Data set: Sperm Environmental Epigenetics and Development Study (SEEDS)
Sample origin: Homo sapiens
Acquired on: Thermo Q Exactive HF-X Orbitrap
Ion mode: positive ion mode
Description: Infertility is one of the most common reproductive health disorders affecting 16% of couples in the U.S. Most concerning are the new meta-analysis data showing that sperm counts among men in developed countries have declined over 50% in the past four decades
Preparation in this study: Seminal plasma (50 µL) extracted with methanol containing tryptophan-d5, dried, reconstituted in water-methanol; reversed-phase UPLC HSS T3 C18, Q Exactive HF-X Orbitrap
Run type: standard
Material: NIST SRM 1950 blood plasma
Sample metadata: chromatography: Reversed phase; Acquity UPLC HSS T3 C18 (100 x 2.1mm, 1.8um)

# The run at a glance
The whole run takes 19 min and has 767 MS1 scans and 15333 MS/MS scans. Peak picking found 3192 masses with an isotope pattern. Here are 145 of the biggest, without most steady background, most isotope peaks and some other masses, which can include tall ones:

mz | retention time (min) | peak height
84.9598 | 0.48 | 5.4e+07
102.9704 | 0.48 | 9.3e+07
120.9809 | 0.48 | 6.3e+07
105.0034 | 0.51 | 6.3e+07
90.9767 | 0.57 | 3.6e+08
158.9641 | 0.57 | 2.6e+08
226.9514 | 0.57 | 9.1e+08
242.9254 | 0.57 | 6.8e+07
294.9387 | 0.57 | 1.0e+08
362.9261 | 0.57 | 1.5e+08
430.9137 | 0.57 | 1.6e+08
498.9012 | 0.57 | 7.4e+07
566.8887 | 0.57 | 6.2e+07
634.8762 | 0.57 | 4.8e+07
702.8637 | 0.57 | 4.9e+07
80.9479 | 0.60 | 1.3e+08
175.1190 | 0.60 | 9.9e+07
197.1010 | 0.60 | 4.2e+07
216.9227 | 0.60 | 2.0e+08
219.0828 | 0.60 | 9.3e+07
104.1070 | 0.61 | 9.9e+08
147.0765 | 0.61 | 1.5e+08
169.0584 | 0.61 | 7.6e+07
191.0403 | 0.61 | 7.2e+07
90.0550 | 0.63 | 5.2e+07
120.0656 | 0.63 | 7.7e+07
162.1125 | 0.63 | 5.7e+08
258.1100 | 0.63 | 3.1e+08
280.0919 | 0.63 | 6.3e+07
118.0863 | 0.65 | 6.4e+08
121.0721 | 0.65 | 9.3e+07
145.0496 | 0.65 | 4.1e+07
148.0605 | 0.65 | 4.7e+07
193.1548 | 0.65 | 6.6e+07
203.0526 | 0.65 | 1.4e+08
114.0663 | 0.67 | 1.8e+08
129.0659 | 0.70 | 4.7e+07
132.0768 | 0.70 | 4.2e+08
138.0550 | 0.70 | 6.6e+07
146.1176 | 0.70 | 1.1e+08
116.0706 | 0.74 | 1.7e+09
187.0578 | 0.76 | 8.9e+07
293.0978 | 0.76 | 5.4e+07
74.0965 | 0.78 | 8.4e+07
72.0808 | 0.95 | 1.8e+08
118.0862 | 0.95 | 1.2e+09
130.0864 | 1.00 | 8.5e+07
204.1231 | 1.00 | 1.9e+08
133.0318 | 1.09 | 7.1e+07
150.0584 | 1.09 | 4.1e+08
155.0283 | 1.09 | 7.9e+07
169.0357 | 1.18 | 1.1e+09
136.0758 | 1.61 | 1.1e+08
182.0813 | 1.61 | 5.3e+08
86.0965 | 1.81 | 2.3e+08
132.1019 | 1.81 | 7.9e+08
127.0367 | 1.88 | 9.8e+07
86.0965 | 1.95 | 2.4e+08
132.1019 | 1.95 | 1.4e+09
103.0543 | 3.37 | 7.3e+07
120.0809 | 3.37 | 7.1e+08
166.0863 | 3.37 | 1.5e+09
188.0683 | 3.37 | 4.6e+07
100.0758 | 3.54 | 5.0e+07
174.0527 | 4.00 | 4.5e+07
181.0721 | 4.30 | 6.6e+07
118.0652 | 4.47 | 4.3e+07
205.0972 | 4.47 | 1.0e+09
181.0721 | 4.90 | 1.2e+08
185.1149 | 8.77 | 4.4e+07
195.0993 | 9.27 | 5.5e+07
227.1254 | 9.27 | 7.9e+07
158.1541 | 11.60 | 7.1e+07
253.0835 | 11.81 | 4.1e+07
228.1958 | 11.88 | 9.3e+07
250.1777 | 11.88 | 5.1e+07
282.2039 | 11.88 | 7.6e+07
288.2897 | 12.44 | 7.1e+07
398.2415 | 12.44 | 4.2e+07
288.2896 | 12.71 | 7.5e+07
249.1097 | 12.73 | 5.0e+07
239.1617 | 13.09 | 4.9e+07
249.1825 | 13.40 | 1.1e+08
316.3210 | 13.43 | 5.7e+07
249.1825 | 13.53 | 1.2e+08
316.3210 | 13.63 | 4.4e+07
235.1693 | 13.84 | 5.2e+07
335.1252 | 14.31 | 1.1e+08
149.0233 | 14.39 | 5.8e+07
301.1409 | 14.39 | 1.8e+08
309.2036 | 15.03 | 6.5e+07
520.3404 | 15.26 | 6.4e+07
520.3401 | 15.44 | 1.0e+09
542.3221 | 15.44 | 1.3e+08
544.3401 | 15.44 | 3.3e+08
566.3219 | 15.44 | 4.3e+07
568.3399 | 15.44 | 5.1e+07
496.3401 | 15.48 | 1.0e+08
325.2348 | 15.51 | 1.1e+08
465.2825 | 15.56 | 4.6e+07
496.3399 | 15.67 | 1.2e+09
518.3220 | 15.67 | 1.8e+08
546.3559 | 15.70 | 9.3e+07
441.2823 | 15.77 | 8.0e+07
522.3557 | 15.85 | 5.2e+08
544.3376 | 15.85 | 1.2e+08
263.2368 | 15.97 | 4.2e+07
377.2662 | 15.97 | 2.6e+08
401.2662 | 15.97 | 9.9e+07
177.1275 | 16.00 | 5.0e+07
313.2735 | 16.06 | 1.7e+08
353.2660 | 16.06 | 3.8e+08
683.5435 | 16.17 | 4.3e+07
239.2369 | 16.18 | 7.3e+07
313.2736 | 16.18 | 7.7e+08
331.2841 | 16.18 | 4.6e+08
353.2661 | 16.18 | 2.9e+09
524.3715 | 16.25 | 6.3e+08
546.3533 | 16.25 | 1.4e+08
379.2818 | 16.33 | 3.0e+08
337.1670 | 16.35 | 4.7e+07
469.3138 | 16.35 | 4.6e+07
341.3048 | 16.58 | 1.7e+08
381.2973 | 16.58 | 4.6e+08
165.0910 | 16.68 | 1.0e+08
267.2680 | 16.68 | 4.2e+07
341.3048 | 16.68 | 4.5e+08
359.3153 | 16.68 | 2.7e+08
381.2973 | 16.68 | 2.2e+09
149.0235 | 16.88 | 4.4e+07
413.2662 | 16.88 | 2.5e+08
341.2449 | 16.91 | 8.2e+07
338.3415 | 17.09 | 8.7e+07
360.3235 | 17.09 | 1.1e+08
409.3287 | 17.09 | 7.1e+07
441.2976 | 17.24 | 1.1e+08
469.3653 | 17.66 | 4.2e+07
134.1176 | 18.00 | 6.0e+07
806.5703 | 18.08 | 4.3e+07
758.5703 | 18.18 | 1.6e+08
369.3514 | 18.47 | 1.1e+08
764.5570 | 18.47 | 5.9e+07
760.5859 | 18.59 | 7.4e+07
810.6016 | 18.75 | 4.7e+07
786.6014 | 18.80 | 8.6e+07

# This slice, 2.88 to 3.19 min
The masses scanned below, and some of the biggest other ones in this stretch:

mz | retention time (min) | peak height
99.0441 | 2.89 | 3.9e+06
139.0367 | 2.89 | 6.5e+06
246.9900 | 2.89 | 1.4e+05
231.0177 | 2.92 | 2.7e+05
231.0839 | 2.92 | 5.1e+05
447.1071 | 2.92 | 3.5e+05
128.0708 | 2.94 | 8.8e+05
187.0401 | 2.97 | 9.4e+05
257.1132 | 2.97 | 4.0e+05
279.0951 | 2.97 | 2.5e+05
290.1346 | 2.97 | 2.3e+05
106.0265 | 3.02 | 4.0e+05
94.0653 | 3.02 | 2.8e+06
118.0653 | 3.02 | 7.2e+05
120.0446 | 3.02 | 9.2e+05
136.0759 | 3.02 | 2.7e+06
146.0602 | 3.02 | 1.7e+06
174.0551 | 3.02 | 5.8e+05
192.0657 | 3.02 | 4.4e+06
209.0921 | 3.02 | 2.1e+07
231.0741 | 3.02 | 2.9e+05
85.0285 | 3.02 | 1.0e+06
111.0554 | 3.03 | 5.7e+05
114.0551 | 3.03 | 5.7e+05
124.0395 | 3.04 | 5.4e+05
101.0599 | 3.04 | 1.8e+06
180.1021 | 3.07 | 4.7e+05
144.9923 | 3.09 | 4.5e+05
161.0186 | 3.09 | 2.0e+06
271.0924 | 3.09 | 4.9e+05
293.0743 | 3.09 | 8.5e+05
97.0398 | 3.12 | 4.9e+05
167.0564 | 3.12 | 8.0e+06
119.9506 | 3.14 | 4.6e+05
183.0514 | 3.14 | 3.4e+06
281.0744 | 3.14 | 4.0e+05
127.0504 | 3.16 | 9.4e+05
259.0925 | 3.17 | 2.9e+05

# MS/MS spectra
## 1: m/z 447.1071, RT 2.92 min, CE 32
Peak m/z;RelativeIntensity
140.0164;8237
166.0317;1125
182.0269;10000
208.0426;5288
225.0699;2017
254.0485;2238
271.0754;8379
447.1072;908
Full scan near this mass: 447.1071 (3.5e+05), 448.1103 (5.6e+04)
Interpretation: Likely formula C17H22N2O10S ([M+H]+, ion C17H23N2O10S+). Class: Carboxylic acids and derivatives.
Annotated peaks:
m/z 140.0164 C6H6NOS+
m/z 166.0317 C8H8NOS+
m/z 182.0269 C8H8NO2S+
m/z 208.0426 C10H10NO2S+
m/z 225.0699 C10H13N2O2S+
m/z 254.0485 C11H12NO4S+ loss of C6H11NO6
m/z 271.0754 C11H15N2O4S+ loss of C6H8O6
m/z 447.1072 precursor
Ranked candidates for C17H22N2O10S [M+H]+:
CC(=O)Nc1ccc(OC2OC(C(=O)O)C(O)C(O)C2O)c(SCC(N)C(=O)O)c1 (in silico) 9%
CC(=O)Nc1ccc(O)c(SCC(N)C(=O)OC2OC(C(=O)O)C(O)C(O)C2O)c1 (in silico) 3%
other 88%

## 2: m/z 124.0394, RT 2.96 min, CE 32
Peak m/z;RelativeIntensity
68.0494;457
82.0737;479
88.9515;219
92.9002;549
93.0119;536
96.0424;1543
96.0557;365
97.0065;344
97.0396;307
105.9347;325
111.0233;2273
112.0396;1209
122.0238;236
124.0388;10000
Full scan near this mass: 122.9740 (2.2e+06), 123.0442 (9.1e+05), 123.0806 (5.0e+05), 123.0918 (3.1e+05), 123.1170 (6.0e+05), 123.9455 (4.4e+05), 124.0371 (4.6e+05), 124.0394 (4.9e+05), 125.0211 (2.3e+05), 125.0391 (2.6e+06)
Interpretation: Ion formula probably C6H6NO2+. This spectrum alone may not be enough to confirm it. The spectrum may be mixed.

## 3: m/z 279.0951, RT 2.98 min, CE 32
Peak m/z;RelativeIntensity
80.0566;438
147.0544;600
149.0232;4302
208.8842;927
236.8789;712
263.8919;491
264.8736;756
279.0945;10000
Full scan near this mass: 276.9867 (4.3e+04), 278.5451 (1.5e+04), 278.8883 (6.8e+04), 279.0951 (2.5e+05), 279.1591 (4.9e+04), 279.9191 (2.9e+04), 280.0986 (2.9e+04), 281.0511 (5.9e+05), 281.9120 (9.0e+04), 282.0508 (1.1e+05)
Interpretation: Likely formula C11H16N2O5 ([M+Na]+, ion C11H16N2NaO5+). A better scan would help confirm this.
Annotated peaks:
m/z 147.0544 C8H7N2O+
m/z 149.0232 C8H5O3+
m/z 279.0945 precursor
Ranked candidates for C11H16N2O5 [M+Na]+:
1-(beta-Ribofuranosyl)-1,4-dihydronicotinamide, NC(=O)C1=CN(C2OC(CO)C(O)C2O)C=CC1 31%
O=C(NC1OC(CO)C(O)C1O)C1C=NC=CC1 14%
NC(=O)C1(C2OC(CO)C(O)C2O)C=CC=CN1 10%
other 45%

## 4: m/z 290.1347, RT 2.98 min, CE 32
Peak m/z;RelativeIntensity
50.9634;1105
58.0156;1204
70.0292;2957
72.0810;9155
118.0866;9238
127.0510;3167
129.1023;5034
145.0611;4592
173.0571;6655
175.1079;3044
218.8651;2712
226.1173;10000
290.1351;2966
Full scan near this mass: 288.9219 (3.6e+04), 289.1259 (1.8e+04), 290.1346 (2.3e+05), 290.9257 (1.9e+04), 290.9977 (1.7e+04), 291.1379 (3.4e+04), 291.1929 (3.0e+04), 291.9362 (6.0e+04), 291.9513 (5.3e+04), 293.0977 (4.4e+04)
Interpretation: Likely formula C11H19N3O6 ([M+H]+, ion C11H20N3O6+). Class: Polypeptides.
Annotated peaks:
m/z 70.0292 C3H4NO+
m/z 72.0810 C4H10N+
m/z 118.0866 C5H12NO2+ loss of C6H8N2O4
m/z 127.0510 C5H7N2O2+ loss of C6H13NO4
m/z 129.1023 C6H13N2O+ loss of C5H7NO5
m/z 145.0611 C5H9N2O3+ loss of C6H11NO3
m/z 175.1079 C7H15N2O3+ loss of C4H5NO3
m/z 290.1351 precursor
Ranked candidates for C11H19N3O6 [M+H]+:
Asp-Gly-Val, CC(C)C(NC(=O)CNC(=O)C(N)CC(=O)O)C(=O)O 43%
other 57%

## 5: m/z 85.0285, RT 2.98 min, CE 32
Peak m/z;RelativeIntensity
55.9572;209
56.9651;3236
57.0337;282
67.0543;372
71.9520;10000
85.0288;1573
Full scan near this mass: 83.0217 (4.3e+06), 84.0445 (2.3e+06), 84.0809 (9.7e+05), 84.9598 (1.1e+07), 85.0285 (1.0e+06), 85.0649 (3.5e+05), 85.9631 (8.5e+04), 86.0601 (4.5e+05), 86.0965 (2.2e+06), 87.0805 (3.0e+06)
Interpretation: The ion is C4H5O2+. Another ion of the same compound would help confirm this. The spectrum may be mixed.

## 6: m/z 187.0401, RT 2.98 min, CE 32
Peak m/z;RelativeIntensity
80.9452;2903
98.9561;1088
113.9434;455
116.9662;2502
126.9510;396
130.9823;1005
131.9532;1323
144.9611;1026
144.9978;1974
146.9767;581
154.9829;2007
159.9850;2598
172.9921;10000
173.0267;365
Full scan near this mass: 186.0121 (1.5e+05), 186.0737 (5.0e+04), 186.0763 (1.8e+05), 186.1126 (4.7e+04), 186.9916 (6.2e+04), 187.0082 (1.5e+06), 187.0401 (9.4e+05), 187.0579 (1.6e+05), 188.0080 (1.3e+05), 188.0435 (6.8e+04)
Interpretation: Reads as inorganic or metal-containing ion. The spectrum may be mixed.

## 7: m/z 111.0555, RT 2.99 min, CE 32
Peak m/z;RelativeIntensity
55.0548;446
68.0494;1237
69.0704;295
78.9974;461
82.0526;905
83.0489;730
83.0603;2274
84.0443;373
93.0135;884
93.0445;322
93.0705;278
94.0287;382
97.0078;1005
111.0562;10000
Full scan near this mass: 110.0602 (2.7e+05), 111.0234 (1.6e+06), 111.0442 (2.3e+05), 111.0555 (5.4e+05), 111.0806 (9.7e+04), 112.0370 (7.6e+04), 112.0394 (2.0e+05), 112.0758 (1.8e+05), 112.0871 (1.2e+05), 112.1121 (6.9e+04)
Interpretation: Likely formula C5H6N2O ([M+H]+, ion C5H7N2O+). The spectrum may be mixed.
Annotated peaks:
m/z 55.0548 C4H7+ loss of CN2O
m/z 68.0494 C4H6N+ loss of HNCO
m/z 83.0603 C4H7N2+ loss of CO
m/z 84.0443 C4H6NO+ loss of HCN
m/z 93.0445 C5H5N2+ loss of H2O
m/z 94.0287 C5H4NO+ loss of NH3
m/z 111.0562 precursor
Ranked candidates for C5H6N2O [M+H]+:
Imidazole-4-acetaldehyde, O=CCc1c[nH]cn1 44%
other 56%

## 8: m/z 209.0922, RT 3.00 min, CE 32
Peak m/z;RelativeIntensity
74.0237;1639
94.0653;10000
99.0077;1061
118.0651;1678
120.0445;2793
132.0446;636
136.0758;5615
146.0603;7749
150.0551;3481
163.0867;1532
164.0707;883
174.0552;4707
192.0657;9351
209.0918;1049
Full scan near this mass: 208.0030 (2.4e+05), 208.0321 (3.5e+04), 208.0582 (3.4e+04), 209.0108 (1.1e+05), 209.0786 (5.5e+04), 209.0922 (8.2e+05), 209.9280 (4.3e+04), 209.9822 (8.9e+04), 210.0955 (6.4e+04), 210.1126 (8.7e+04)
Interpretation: [M+H]+ of Kynurenine (C10H12N2O3); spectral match. Nc1ccccc1C(=O)CC(N)C(=O)O.
Annotated peaks:
m/z 74.0237 C2H4NO2+ loss of C8H9NO
m/z 94.0653 C6H8N+ from *c1ccccc1N
m/z 99.0077 C4H3O3+ loss of C6H10N2
m/z 118.0651 C8H8N+ loss of C2H5NO3
m/z 120.0445 C7H6NO+ from *C(=O)c1ccccc1N
m/z 132.0446 C8H6NO+ loss of C2H7NO2
m/z 136.0758 C8H10NO+ from *CC(=O)c1ccccc1N
m/z 146.0603 C9H8NO+ loss of CH5NO2
m/z 150.0551 C8H8NO2+ loss of C2H5NO
m/z 163.0867 C9H11N2O+ loss of CH2O2
m/z 164.0707 C9H10NO2+ loss of CH3NO
m/z 174.0552 C10H8NO2+ loss of H2O + NH3
m/z 192.0657 C10H10NO3+ loss of NH3
m/z 209.0918 precursor

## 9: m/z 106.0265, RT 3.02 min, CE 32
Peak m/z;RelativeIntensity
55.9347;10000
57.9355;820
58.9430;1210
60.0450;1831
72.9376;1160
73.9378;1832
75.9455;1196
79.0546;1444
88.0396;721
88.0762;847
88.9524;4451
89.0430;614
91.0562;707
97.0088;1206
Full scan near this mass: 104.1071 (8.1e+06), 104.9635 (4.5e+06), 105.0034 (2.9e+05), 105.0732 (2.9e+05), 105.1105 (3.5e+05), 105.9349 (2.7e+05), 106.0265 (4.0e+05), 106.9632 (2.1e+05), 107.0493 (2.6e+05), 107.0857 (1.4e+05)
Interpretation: Formula: undetermined. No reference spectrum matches. The spectrum may be mixed.

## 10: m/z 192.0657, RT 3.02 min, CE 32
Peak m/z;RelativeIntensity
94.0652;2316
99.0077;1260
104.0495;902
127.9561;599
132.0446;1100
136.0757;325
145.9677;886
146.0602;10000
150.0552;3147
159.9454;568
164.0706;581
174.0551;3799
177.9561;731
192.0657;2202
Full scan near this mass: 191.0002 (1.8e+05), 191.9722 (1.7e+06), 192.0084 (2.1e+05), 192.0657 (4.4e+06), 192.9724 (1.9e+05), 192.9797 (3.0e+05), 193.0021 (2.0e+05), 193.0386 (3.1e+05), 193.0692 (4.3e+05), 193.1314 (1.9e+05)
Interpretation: Appears at about the same time as scan 8, and together they fit one molecule, C10H12N2O3, as [M+H]+ there and [M+H-NH3]+ here. That would make the ion C10H10NO3+.
Annotated peaks:
m/z 94.0652 C6H8N+ loss of C4H2O3
m/z 99.0077 C4H3O3+ loss of C6H7N
m/z 104.0495 C7H6N+ loss of C3H4O3
m/z 132.0446 C8H6NO+ loss of C2H4O2
m/z 146.0602 C9H8NO+ loss of CH2O2
m/z 150.0552 C8H8NO2+ loss of C2H2O
m/z 164.0706 C9H10NO2+ loss of CO
m/z 174.0551 C10H8NO2+ loss of H2O
m/z 192.0657 precursor

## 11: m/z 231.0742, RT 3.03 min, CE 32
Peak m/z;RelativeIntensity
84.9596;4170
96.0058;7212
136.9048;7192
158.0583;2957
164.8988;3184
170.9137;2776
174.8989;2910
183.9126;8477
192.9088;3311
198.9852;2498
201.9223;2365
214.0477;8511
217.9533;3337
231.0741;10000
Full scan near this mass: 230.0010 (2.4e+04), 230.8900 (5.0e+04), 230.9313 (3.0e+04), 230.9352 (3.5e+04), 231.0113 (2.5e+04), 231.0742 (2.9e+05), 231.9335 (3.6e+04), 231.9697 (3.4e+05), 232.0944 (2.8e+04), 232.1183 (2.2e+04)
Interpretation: Elutes with scan 8, and the two masses fit one molecule, C10H12N2O3, as [M+H]+ there and [M+Na]+ here. Tentatively Kynurenine, Nc1ccccc1C(=O)CC(N)C(=O)O (C10H12N2O3, [M+Na]+). Much of the strong signal is not assigned to this ion.

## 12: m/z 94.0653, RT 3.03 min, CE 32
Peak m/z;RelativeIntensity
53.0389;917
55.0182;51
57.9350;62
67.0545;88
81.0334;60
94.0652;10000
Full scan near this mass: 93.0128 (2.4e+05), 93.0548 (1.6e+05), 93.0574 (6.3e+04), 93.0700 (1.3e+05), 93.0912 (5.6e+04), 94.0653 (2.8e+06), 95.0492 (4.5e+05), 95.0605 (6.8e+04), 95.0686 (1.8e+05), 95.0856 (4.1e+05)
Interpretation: Comes out with scan 8, which has this ion among its fragments, so it may be a piece broken off in the ion source. Without that clue: The ion is C6H8N+.
Annotated peaks:
m/z 53.0389 C4H5+ loss of C2H3N
m/z 67.0545 C5H7+ loss of HCN
m/z 94.0652 precursor

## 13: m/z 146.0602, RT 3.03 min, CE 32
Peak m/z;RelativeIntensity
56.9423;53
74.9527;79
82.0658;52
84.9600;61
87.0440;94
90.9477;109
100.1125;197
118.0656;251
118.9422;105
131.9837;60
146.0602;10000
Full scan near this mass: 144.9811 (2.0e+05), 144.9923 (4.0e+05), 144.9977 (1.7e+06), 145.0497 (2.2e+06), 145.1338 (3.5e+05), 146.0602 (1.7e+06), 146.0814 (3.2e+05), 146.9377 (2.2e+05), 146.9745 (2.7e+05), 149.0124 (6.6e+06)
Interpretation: Elutes with scan 8, whose fragments include this mass, so it may be a piece formed before the scan. Without that clue: Ion formula probably C9H8NO+.

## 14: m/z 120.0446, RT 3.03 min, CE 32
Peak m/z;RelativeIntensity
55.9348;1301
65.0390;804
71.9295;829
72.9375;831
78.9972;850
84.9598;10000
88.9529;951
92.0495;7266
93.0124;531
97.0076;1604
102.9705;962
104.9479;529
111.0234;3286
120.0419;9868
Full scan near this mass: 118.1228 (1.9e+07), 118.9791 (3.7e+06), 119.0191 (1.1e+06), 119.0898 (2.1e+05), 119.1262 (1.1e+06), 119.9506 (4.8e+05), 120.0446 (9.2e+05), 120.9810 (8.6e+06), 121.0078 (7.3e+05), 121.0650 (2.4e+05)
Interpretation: Elutes with scan 8, whose fragments include this mass, so it may be a piece formed before the scan. From this scan alone: Precursor loses CO to 92.0495. Fragments with one fitting formula: 92.0495 C6H6N+, 65.0390 C5H5+. Formula: undetermined. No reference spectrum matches. The spectrum may be mixed.

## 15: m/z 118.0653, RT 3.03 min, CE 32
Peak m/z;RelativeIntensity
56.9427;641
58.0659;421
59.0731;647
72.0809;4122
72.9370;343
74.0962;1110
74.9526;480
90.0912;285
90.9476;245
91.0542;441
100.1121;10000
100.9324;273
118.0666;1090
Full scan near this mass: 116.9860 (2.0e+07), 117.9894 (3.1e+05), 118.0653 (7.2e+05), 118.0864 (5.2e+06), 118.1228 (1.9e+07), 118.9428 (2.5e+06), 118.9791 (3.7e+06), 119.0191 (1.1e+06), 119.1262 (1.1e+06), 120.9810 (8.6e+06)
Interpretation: Appears at about the same time as scan 8, whose fragments include this mass, so it may be a piece formed before the scan. Going by this scan only: The ion is C8H8N+. The spectrum may be mixed.

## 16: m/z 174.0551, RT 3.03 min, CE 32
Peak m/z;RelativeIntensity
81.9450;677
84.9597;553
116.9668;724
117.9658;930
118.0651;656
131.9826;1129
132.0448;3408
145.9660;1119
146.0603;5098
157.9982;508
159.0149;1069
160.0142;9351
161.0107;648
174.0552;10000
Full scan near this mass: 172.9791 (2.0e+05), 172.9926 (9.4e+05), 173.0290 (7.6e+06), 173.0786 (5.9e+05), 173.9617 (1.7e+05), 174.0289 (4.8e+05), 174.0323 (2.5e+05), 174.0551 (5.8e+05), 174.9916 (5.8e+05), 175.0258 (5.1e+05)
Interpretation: Elutes with scan 8, which has this ion among its fragments, so it may be a piece formed before the scan. From this scan alone: Ion formula probably C10H8NO2+. Possibly formed in the source. The spectrum may be mixed.

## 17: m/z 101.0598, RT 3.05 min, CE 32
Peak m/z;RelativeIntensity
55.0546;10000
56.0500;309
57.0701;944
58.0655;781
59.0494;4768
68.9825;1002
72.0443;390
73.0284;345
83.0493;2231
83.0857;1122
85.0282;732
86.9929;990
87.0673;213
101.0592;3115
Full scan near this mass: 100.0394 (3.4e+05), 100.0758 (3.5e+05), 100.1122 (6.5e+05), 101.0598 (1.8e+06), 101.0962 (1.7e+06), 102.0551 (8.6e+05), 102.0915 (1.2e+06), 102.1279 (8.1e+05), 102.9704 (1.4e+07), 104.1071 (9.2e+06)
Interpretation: [M+H]+ of C5H8O2; a weak lead is 5-valerolactone, O=C1CCCCO1 or something close to it. The spectrum may be mixed.
Annotated peaks:
m/z 55.0546 C4H7+ loss of CH2O2
m/z 57.0701 C4H9+ loss of CO2
m/z 59.0494 C3H7O+ loss of C2H2O
m/z 83.0493 C5H7O+ loss of H2O
m/z 85.0282 C4H5O2+ loss of CH4
m/z 101.0592 precursor
Ranked candidates for C5H8O2 [M+H]+:
5-valerolactone, O=C1CCCCO1 27%
Gamma-Valerolactone, CC1CCC(=O)O1 6%
4-pentenoic acid, C=CCCC(=O)O 4%
other 63%

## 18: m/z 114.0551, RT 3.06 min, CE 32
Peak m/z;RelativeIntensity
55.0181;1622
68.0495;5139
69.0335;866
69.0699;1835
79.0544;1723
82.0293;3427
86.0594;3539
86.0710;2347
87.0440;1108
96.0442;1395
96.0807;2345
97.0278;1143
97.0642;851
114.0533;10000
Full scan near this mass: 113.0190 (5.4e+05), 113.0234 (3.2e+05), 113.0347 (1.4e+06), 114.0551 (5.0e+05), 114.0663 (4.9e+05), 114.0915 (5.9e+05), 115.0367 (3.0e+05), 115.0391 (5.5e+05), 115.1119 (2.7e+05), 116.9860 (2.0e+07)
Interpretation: Likely formula C5H7NO2 ([M+H]+, ion C5H8NO2+).
Annotated peaks:
m/z 55.0181 C3H3O+ loss of C2H5NO
m/z 68.0495 C4H6N+ loss of CH2O2
m/z 69.0335 C4H5O+ loss of CH3NO
m/z 82.0293 C4H4NO+ loss of CH4O
m/z 86.0594 C4H8NO+ loss of CO
m/z 87.0440 C4H7O2+ loss of HCN
m/z 96.0442 C5H6NO+ loss of H2O
m/z 97.0278 C5H5O2+ loss of NH3

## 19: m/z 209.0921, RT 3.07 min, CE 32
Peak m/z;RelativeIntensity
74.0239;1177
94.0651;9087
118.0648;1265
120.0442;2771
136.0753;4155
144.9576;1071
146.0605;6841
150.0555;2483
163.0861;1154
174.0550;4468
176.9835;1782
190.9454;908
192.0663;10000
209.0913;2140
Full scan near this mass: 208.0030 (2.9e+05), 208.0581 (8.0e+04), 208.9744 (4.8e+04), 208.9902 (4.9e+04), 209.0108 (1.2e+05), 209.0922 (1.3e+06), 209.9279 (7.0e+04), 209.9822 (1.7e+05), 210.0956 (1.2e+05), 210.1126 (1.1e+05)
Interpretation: [M+H]+, C10H12N2O3, Nc1ccccc1C(=O)CC(N)C(=O)O, Kynurenine [level 2].
Annotated peaks:
m/z 74.0239 C2H4NO2+ loss of C8H9NO
m/z 94.0651 C6H8N+ from *c1ccccc1N
m/z 118.0648 C8H8N+ loss of C2H5NO3
m/z 120.0442 C7H6NO+ from *C(=O)c1ccccc1N
m/z 136.0753 C8H10NO+ from *CC(=O)c1ccccc1N
m/z 146.0605 C9H8NO+ loss of CH5NO2
m/z 150.0555 C8H8NO2+ loss of C2H5NO
m/z 163.0861 C9H11N2O+ loss of CH2O2
m/z 174.0550 C10H8NO2+ loss of H2O + NH3
m/z 192.0663 C10H10NO3+ loss of NH3
m/z 209.0913 precursor

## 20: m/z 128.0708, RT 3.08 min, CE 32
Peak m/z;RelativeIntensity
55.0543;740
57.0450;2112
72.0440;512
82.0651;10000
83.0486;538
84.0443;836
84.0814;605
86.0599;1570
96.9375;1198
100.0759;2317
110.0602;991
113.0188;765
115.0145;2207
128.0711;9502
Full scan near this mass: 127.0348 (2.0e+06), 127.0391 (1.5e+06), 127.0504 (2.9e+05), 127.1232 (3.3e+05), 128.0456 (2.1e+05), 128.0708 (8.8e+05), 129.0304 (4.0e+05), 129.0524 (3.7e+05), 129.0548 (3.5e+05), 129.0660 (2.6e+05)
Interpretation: The ion is C6H10NO2+. Class: Carboxylic acids and derivatives.
Annotated peaks:
m/z 55.0543 C4H7+ loss of C2H3NO2
m/z 72.0440 C3H6NO+ loss of C3H4O
m/z 82.0651 C5H8N+ loss of CH2O2
m/z 83.0486 C5H7O+ loss of CH3NO
m/z 84.0443 C4H6NO+ loss of C2H4O
m/z 84.0814 C5H10N+ loss of CO2
m/z 86.0599 C4H8NO+ loss of C2H2O
m/z 100.0759 C5H10NO+ loss of CO
m/z 110.0602 C6H8NO+ loss of H2O
m/z 128.0711 precursor
Ranked candidates:
2,3,4,5-tetrahydropyridine-2-carboxylic acid, O=C(O)C1CCCC=N1 as [M+H]+ 12%
O=C(O)C1CCC(O)CN1 as [M+H-H2O]+ 6%
Allysine, NC(CCCC=O)C(=O)O as [M+H-H2O]+ 4%
other 78%

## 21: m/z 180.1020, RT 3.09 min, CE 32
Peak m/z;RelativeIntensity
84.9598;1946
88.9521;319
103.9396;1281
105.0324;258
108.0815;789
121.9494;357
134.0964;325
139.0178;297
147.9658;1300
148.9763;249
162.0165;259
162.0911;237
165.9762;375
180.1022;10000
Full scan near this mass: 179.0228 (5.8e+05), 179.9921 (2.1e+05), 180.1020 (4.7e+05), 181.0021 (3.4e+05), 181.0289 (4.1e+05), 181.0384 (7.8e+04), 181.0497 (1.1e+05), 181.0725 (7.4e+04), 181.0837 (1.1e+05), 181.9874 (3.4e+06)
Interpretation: The ion is C10H14NO2+. A better scan would help confirm this.

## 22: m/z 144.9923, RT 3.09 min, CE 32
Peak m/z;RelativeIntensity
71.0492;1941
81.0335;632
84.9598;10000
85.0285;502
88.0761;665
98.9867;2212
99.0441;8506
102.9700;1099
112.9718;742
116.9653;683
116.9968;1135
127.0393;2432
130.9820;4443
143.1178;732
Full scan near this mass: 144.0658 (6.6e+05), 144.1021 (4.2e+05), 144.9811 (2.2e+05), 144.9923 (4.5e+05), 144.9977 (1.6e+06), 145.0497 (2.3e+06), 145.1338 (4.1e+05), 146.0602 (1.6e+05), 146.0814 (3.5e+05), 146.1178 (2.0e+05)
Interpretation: Reads as inorganic or metal-containing ion. A better scan would help confirm this. The spectrum may be mixed.

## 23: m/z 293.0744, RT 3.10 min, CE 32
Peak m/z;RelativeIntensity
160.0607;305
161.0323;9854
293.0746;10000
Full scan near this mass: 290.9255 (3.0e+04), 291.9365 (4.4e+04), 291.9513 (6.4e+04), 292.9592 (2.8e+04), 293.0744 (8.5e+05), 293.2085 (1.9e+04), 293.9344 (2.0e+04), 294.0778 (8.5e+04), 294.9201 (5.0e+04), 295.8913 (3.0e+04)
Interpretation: Likely formula C11H14N2O6 ([M+Na]+, ion C11H14N2NaO6+). Another ion of the same compound would help confirm this.
Annotated peaks:
m/z 161.0323 C6H6N2NaO2+ loss of C5H8O4
m/z 293.0746 precursor

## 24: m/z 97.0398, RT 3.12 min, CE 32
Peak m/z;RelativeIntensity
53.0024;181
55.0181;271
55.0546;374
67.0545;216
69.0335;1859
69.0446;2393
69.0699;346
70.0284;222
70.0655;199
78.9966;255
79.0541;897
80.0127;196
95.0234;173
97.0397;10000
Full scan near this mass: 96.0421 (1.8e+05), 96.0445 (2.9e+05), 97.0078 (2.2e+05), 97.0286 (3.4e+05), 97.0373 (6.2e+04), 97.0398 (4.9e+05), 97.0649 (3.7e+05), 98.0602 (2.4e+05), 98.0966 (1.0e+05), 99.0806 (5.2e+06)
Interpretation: Likely formula C4H4N2O ([M+H]+, ion C4H5N2O+). The spectrum may be mixed.

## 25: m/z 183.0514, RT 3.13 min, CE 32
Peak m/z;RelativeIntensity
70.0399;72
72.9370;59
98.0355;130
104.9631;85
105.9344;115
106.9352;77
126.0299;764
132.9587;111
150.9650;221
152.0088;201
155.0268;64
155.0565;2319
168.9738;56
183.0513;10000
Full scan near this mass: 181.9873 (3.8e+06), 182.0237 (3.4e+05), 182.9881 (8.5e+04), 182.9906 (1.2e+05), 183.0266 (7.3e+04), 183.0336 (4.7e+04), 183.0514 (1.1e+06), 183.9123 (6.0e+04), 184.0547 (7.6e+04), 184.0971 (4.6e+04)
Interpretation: Likely formula C6H6N4O3 ([M+H]+, ion C6H7N4O3+). Class: Imidazopyrimidines.
Annotated peaks:
m/z 98.0355 C3H4N3O+ loss of C3H3NO2
m/z 126.0299 C4H4N3O2+ loss of C2H3NO
m/z 155.0565 C5H7N4O2+ loss of CO
m/z 183.0513 precursor
Ranked candidates for C6H6N4O3 [M+H]+:
1-methyluric acid, Cn1c(=O)[nH]c2[nH]c(=O)[nH]c2c1=O 36%
3-methyl-4,9-dihydropurine-2,6,8-trione, CN1C(=O)NC(=O)C2=NC(=O)NC21 28%
CN1C(=O)NC(=N)C(=NC=O)C1=O 17%
2-methoxy-7,9-dihydro-1H-purine-6,8-dione, COc1nc2[nH]c(=O)[nH]c2c(=O)[nH]1 8%
other 11%

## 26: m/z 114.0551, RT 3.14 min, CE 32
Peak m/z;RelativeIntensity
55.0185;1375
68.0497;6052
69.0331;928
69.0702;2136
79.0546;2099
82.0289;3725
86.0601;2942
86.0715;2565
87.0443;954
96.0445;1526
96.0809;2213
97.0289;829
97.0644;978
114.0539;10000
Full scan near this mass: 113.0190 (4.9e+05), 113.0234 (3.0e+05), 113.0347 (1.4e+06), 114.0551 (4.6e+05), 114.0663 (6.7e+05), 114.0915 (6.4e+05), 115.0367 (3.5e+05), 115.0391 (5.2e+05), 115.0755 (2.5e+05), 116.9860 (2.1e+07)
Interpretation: Likely formula C5H7NO2 ([M+H]+, ion C5H8NO2+).
Annotated peaks:
m/z 55.0185 C3H3O+ loss of C2H5NO
m/z 68.0497 C4H6N+ loss of CH2O2
m/z 69.0331 C4H5O+ loss of CH3NO
m/z 82.0289 C4H4NO+ loss of CH4O
m/z 86.0601 C4H8NO+ loss of CO
m/z 87.0443 C4H7O2+ loss of HCN
m/z 96.0445 C5H6NO+ loss of H2O
m/z 97.0289 C5H5O2+ loss of NH3
m/z 114.0539 precursor

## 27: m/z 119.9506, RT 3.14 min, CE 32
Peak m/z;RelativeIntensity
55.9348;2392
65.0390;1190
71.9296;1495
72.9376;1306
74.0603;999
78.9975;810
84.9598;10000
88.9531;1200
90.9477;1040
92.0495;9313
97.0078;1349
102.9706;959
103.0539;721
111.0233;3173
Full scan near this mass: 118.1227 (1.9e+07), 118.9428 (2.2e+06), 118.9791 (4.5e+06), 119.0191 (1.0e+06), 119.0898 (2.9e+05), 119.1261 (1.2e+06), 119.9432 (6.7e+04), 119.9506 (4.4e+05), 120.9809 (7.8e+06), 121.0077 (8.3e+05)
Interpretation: Reads as inorganic or metal-containing ion. The spectrum may be mixed.

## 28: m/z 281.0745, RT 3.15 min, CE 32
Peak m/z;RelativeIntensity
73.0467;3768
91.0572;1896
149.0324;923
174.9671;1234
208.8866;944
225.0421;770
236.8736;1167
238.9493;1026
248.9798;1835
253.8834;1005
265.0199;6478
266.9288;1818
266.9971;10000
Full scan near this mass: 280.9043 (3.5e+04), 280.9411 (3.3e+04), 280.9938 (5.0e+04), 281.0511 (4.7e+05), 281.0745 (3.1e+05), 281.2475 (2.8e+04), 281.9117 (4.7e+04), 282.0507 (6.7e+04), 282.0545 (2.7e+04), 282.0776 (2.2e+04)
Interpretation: Reads as siloxane background ion. The spectrum may be mixed.

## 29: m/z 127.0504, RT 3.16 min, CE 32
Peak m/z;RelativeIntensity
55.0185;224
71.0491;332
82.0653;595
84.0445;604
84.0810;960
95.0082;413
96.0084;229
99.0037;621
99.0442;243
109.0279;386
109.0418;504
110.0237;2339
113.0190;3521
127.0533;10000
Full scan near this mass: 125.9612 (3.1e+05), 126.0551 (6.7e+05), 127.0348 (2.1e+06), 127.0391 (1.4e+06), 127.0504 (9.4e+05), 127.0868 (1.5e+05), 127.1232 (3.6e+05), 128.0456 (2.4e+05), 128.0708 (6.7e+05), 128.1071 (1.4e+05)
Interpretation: Precursor loses NH3 to 110.0237. Fragments with one fitting formula: 110.0237 C5H4NO2+, 99.0442 C5H7O2+, 96.0084 C4H2NO2+, 84.0445 C4H6NO+, 71.0491 C4H7O+. Commonly read as 84.0445 (glutamate or glutamine fragment), though other structures fit. Formula: undetermined. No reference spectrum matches. The spectrum may be mixed.

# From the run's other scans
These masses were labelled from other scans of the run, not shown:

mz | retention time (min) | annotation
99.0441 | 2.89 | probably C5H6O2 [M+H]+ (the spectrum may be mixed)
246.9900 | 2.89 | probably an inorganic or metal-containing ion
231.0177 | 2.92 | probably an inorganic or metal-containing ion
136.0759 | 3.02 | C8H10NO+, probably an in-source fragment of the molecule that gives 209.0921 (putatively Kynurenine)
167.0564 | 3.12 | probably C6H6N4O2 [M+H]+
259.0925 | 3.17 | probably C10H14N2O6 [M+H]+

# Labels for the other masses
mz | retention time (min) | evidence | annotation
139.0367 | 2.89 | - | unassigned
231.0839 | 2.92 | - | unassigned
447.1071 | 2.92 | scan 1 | probably C17H22N2O10S [M+H]+
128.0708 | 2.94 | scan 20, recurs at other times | C6H10NO2+ (perhaps background, or a peak's tail)
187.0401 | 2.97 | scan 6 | probably an inorganic or metal-containing ion
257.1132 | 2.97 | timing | probably [M+H]+ of the molecule that gives 279.0951 (C11H16N2O5)
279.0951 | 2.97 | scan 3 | probably C11H16N2O5 [M+Na]+
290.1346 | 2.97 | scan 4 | probably C11H19N3O6 [M+H]+
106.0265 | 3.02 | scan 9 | unassigned
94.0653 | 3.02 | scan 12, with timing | C6H8N+, probably an in-source fragment of the molecule that gives 209.0921 (putatively Kynurenine)
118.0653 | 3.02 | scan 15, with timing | C8H8N+, probably an in-source fragment of the molecule that gives 209.0921 (putatively Kynurenine)
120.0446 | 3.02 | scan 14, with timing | probably an in-source fragment of the molecule that gives 209.0921 (putatively Kynurenine)
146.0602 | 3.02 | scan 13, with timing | C9H8NO+, probably an in-source fragment of the molecule that gives 209.0921 (putatively Kynurenine)
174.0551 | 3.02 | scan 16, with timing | C10H8NO2+, probably an in-source fragment of the molecule that gives 209.0921 (putatively Kynurenine)
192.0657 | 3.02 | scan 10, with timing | probably [M+H-NH3]+ of the molecule that gives 209.0921 (putatively Kynurenine)
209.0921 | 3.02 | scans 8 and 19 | putatively Kynurenine, C10H12N2O3 [M+H]+
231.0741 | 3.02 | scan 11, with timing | probably [M+Na]+ of the molecule that gives 209.0921 (putatively Kynurenine)
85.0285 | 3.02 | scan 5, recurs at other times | probably C4H5O2+ (the spectrum may be mixed) (perhaps background, or a peak's tail)
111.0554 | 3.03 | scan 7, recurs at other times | probably C5H6N2O [M+H]+ (the spectrum may be mixed) (perhaps background, or a peak's tail)
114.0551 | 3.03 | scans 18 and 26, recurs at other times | probably C5H7NO2 [M+H]+ (perhaps background, or a peak's tail)
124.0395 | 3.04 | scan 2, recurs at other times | tentatively C6H6NO2+ (the spectrum may be mixed) (perhaps background, or a peak's tail)
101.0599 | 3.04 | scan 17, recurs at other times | tentatively 5-valerolactone or an isomer, C5H8O2 [M+H]+ (the spectrum may be mixed) (perhaps background, or a peak's tail)
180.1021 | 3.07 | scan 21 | probably C10H14NO2+
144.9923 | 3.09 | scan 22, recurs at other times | probably an inorganic or metal-containing ion (perhaps background, or a peak's tail)
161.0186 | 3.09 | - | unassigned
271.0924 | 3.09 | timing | probably [M+H]+ of the molecule that gives 293.0743 (C11H14N2O6)
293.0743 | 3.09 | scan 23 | probably C11H14N2O6 [M+Na]+
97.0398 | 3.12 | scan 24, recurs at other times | probably C4H4N2O [M+H]+ (the spectrum may be mixed) (perhaps background, or a peak's tail)
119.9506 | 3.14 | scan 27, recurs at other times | probably an inorganic or metal-containing ion (perhaps background, or a peak's tail)
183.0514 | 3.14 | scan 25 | probably C6H6N4O3 [M+H]+
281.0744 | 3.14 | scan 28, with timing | probably [M+Na]+ of the molecule that gives 259.0925 (C10H14N2O6)
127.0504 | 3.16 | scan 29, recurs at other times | unassigned (perhaps background, or a peak's tail)

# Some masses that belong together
- At 2.97 min, 2 masses probably come from one molecule, C11H16N2O5: 279.0951 [M+Na]+ and 257.1132 [M+H]+.
- At 3.02 min, 9 masses probably come from one molecule, putatively Kynurenine (C10H12N2O3): 209.0921 [M+H]+, 231.0741 [M+Na]+, 192.0657 [M+H-NH3]+, 94.0653 fragment, 118.0653 fragment, 120.0446 fragment, 136.0759 fragment, 146.0602 fragment and 174.0551 fragment.
- At 3.09 min, 2 masses probably come from one molecule, C11H14N2O6: 293.0743 [M+Na]+ and 271.0924 [M+H]+.
- At 3.17 min, 2 masses probably come from one molecule, C10H14N2O6: 259.0925 [M+H]+ and 281.0744 [M+Na]+.